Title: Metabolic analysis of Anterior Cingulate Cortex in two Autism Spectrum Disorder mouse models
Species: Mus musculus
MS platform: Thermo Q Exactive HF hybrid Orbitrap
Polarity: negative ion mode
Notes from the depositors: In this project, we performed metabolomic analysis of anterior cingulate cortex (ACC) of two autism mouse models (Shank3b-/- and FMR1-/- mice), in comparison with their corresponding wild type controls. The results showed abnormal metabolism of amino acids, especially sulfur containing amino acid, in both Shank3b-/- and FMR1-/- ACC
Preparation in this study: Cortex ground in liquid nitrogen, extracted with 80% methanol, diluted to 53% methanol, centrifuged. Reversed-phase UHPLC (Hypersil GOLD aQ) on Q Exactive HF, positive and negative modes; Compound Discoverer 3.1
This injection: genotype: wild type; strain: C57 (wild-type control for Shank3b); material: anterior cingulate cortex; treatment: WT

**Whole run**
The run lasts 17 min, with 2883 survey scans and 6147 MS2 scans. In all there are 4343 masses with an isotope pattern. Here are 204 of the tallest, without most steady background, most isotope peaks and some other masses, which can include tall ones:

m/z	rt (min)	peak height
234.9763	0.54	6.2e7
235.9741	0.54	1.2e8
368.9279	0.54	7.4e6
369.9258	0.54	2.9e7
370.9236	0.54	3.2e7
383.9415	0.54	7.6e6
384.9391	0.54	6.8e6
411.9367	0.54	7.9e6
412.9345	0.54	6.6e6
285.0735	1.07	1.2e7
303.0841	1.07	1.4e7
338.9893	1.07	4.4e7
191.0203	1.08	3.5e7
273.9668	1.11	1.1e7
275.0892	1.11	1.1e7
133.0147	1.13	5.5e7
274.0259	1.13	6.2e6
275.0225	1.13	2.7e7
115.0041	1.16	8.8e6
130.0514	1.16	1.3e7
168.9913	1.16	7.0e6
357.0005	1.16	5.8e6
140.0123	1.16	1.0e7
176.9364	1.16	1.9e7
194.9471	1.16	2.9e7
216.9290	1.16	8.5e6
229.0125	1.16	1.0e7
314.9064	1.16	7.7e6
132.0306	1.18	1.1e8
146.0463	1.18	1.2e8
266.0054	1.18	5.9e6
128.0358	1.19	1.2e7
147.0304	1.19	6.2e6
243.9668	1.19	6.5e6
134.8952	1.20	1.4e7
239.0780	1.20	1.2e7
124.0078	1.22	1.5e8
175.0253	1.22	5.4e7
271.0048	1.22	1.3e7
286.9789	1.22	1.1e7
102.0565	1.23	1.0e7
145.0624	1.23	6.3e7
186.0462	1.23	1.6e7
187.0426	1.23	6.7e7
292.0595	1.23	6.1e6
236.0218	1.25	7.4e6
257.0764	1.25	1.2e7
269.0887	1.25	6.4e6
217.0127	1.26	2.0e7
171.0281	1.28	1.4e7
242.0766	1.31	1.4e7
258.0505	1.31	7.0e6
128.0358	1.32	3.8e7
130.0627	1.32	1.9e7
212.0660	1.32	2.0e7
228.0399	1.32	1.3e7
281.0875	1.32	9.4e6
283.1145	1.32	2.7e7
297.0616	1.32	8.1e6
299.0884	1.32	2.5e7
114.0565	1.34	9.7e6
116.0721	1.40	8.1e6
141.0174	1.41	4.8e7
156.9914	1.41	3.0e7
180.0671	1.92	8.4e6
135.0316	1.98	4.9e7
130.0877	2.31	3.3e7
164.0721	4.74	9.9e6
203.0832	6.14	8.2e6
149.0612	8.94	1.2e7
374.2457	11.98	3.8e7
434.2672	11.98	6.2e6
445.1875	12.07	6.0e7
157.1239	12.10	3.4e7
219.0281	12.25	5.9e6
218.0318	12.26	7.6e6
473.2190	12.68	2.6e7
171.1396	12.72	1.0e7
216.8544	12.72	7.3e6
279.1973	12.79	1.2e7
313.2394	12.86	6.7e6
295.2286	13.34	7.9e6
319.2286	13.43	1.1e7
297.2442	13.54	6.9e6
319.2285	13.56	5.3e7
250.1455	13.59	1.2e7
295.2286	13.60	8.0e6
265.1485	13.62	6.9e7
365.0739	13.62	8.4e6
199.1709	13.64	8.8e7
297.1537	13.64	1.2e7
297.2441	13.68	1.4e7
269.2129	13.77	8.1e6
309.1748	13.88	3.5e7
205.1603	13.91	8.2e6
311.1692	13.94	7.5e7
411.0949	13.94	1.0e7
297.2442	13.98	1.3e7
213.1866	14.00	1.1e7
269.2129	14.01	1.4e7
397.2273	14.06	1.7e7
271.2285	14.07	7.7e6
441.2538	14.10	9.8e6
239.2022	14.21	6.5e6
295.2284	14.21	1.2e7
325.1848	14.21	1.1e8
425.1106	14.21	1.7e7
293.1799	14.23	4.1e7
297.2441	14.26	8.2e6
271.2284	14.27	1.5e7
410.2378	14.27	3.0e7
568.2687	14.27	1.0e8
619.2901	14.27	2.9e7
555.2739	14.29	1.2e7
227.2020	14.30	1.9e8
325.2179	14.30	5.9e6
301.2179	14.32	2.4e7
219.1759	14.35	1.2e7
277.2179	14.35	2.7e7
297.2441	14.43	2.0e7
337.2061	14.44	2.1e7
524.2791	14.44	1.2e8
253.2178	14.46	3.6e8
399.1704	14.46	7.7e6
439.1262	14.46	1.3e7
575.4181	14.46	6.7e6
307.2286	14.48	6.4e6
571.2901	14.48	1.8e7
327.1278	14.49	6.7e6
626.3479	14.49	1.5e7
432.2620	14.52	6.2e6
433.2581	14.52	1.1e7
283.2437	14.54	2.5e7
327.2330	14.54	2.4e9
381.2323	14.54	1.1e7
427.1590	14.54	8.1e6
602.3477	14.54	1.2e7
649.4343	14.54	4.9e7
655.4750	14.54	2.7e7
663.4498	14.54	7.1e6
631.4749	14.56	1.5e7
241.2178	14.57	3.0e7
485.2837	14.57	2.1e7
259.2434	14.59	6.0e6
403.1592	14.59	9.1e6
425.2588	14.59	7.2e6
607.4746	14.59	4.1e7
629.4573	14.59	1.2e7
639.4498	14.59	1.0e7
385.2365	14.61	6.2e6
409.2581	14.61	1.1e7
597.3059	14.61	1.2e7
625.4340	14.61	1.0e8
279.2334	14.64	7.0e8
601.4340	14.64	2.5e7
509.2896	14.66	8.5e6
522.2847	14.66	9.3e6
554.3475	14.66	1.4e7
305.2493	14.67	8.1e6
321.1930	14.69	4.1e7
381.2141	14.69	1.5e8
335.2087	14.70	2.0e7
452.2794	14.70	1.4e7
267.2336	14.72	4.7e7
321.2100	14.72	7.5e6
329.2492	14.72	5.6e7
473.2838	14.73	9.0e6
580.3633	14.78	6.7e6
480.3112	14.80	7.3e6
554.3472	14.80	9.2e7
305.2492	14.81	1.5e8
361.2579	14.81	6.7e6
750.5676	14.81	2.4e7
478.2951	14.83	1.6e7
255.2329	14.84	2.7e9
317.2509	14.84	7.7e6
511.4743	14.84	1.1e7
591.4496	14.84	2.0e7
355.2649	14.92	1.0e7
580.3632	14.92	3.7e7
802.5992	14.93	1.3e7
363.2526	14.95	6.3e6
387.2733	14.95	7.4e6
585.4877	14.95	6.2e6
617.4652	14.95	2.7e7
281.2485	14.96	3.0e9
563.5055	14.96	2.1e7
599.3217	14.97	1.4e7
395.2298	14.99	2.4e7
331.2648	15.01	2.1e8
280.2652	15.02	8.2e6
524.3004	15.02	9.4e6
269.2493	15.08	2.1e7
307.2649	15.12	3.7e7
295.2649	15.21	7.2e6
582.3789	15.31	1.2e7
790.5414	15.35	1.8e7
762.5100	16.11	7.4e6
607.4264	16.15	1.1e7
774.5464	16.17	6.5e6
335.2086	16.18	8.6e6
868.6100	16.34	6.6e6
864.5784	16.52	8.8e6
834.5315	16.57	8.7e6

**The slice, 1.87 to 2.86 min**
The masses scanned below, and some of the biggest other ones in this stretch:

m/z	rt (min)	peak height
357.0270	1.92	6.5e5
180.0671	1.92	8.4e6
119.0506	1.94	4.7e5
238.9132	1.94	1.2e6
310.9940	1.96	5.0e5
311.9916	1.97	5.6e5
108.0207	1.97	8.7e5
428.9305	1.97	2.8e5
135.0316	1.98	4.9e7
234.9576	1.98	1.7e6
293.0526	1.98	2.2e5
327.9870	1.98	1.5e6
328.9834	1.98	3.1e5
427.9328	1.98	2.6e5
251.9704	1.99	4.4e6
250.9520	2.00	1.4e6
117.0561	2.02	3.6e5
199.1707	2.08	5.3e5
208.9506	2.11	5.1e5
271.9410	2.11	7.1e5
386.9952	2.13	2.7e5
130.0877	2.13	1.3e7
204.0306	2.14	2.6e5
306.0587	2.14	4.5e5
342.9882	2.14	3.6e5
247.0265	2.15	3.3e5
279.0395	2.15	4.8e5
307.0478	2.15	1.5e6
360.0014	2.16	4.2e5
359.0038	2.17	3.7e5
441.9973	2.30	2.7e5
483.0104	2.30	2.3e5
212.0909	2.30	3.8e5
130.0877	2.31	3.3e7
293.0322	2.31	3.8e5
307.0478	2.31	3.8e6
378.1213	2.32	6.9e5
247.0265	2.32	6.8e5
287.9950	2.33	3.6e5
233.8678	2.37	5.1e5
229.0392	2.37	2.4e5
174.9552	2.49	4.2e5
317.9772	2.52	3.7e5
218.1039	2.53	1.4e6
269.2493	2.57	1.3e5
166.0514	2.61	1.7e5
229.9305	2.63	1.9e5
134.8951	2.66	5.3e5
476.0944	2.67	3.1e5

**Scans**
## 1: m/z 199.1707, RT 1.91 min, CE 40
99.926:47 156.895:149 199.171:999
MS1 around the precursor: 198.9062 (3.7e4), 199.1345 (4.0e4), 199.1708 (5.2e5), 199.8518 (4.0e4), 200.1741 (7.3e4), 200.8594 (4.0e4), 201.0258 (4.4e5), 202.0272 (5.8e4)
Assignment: Ion formula probably C12H23O2-. A better scan would help confirm this.

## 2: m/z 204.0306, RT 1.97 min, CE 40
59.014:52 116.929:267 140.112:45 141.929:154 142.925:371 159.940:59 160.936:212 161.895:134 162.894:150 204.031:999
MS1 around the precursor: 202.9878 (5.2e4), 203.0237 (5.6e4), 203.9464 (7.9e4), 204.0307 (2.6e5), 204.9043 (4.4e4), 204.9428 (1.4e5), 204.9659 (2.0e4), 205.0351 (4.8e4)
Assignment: Reads as inorganic or metal-containing ion. Estimated probability 0.80.

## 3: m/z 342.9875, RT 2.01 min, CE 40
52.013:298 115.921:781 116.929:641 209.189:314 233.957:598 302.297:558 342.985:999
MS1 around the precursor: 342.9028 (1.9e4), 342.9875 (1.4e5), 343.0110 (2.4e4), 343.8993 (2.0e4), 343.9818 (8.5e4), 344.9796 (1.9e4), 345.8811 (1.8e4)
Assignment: Reads as inorganic or metal-containing ion. Estimated probability 0.80.

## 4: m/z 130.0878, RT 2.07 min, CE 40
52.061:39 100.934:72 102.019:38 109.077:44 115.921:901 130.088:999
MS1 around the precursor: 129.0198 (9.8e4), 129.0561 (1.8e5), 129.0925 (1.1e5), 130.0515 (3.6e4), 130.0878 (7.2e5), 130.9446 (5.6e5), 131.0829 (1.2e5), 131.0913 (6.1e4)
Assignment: Composition C6H12NO2-; not identified further.

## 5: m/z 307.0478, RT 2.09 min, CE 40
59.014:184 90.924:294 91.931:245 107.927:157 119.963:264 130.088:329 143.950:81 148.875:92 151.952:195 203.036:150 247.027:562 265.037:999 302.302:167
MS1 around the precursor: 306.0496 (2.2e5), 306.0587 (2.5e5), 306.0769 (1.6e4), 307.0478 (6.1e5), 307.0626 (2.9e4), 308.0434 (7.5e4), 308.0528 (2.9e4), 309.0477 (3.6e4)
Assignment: Ion formula probably C14H11O8-.

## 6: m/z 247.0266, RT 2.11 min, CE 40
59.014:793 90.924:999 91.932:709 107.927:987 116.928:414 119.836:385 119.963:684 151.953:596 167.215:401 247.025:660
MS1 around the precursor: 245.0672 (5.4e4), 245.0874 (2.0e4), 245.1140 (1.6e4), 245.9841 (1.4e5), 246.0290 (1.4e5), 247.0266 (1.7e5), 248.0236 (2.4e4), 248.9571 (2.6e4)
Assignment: Reads as inorganic or metal-containing ion. Estimated probability 0.80.

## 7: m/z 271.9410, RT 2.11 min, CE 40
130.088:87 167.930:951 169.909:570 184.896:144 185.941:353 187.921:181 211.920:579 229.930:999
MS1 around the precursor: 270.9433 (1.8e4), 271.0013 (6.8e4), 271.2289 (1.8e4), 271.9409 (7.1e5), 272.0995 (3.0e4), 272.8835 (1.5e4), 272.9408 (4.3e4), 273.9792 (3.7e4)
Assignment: Reads as inorganic or metal-containing ion. Estimated probability 0.80.

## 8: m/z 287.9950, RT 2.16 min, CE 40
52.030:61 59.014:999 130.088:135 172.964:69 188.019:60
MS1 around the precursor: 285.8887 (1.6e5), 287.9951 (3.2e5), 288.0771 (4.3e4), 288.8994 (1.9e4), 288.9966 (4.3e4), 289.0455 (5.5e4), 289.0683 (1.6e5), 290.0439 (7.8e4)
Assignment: Tentative formulas, best first: C8H8N3O5P2- 0.17.

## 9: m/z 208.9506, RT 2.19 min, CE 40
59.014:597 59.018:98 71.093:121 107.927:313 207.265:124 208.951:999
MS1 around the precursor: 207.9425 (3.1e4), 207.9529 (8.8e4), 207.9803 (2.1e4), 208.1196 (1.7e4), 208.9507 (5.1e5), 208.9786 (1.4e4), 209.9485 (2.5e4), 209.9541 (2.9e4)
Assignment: Reads as inorganic or metal-containing ion. A better scan would help confirm this. Estimated probability 0.78.

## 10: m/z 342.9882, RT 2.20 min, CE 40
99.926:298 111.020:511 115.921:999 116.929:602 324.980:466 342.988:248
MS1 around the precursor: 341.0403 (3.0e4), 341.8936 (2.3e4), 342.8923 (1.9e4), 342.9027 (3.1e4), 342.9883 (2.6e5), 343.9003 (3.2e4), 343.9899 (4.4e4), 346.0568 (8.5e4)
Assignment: Reads as inorganic or metal-containing ion. Estimated probability 0.80.

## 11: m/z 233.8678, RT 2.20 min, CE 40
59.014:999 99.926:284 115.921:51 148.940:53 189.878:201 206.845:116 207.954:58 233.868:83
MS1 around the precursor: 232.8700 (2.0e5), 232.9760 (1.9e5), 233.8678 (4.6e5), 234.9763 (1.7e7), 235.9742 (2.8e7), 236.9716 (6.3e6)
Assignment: Reads as inorganic or metal-containing ion. Estimated probability 0.80.

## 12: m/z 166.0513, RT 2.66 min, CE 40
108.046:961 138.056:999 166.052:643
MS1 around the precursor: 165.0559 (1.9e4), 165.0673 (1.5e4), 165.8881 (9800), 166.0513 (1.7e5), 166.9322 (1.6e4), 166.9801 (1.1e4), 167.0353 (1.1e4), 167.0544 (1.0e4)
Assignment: Likely formula C8H9NO3 ([M-H]-, ion C8H8NO3-). Estimated probability 0.97.
Assigned peaks: 166.052 = C8H8NO3- (precursor); 138.056 = C7H8NO2- (loss of CO); 108.046 = C6H6NO- (loss of C2H2O2)
Chance of each structure for C8H9NO3 [M-H]-: Pyridoxal, Cc1ncc(CO)c(C=O)c1O 0.20; not listed 0.80

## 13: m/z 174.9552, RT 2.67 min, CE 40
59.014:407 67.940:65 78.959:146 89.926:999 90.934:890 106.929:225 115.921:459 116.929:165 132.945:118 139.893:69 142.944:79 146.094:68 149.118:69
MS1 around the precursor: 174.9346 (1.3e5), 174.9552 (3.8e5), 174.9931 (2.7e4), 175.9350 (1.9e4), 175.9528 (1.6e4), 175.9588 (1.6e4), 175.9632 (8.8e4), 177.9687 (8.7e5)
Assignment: Reads as inorganic or metal-containing ion. Estimated probability 0.80.

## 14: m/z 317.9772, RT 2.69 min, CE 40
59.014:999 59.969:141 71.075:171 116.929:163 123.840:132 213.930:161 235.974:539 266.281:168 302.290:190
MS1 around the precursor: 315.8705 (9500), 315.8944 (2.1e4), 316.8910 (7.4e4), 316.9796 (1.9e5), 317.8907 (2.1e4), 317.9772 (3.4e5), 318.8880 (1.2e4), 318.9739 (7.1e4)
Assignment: Reads as salt cluster ion (C6H11NO8PNaK-). Estimated probability 0.83.

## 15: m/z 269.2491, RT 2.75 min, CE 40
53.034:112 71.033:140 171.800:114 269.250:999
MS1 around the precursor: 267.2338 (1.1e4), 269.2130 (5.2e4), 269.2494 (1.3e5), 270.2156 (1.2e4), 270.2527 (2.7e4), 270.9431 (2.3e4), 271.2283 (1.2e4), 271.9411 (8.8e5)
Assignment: Composition C17H33O2-; not identified further.

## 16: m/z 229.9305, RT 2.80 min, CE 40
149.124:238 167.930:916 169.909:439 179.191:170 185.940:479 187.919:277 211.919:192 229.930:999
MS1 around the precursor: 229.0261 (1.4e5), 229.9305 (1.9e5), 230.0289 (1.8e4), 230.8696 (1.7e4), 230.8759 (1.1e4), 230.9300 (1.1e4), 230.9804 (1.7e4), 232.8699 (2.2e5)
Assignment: Reads as inorganic or metal-containing ion. Estimated probability 0.80.

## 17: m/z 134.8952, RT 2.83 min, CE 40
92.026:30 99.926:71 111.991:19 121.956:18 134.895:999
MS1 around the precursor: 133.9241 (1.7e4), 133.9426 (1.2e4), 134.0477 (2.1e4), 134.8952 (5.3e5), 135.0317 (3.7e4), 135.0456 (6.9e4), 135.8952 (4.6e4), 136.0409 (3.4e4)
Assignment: Reads as inorganic or metal-containing ion. A better scan would help confirm this. Estimated probability 0.68.

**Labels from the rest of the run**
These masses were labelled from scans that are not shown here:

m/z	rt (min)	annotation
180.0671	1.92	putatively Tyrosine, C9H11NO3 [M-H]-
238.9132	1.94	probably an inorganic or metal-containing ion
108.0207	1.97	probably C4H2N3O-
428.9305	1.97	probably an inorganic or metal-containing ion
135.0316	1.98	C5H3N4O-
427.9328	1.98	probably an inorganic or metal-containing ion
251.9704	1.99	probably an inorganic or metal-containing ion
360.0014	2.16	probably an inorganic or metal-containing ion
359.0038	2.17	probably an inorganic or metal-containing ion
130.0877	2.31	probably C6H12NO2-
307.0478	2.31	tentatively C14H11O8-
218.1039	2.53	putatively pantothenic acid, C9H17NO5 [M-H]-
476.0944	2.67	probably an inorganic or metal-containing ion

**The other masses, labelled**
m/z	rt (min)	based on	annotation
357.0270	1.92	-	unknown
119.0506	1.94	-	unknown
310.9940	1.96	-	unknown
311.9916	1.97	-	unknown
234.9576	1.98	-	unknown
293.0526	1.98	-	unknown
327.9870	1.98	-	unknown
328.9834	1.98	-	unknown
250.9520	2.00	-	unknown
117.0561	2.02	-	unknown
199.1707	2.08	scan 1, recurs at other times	tentatively C12H23O2- (perhaps background, or a peak's tail)
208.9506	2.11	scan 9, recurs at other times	probably an inorganic or metal-containing ion (perhaps background, or a peak's tail)
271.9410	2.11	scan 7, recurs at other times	probably an inorganic or metal-containing ion (perhaps background, or a peak's tail)
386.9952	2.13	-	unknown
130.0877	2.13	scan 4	probably C6H12NO2-
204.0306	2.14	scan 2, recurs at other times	probably an inorganic or metal-containing ion (perhaps background, or a peak's tail)
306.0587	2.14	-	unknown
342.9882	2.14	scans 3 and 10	probably an inorganic or metal-containing ion
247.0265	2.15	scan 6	probably an inorganic or metal-containing ion
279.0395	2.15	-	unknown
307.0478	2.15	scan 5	tentatively C14H11O8-
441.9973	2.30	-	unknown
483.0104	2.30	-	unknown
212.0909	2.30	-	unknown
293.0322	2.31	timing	probably [M+HCOO]- of the molecule that gives 307.0478 (tentatively C12H8O6)
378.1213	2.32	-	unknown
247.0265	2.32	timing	probably [M-H]- of the molecule that gives 307.0478 (tentatively C12H8O6)
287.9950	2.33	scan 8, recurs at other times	unknown (perhaps background, or a peak's tail)
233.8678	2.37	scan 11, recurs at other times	probably an inorganic or metal-containing ion (perhaps background, or a peak's tail)
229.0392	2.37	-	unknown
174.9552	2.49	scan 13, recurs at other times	probably an inorganic or metal-containing ion (perhaps background, or a peak's tail)
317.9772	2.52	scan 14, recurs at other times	probably a salt cluster ion (perhaps background, or a peak's tail)
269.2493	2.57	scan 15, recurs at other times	probably C17H33O2- (perhaps background, or a peak's tail)
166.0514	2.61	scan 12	probably C8H9NO3 [M-H]-
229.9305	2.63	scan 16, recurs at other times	probably an inorganic or metal-containing ion (perhaps background, or a peak's tail)
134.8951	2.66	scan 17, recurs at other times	probably an inorganic or metal-containing ion (perhaps background, or a peak's tail)

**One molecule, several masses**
- At 2.31 min, 3 masses probably come from one molecule, C12H8O6: 307.0478 [M+CH3COO]-, 247.0265 [M-H]- and 293.0322 [M+HCOO]-.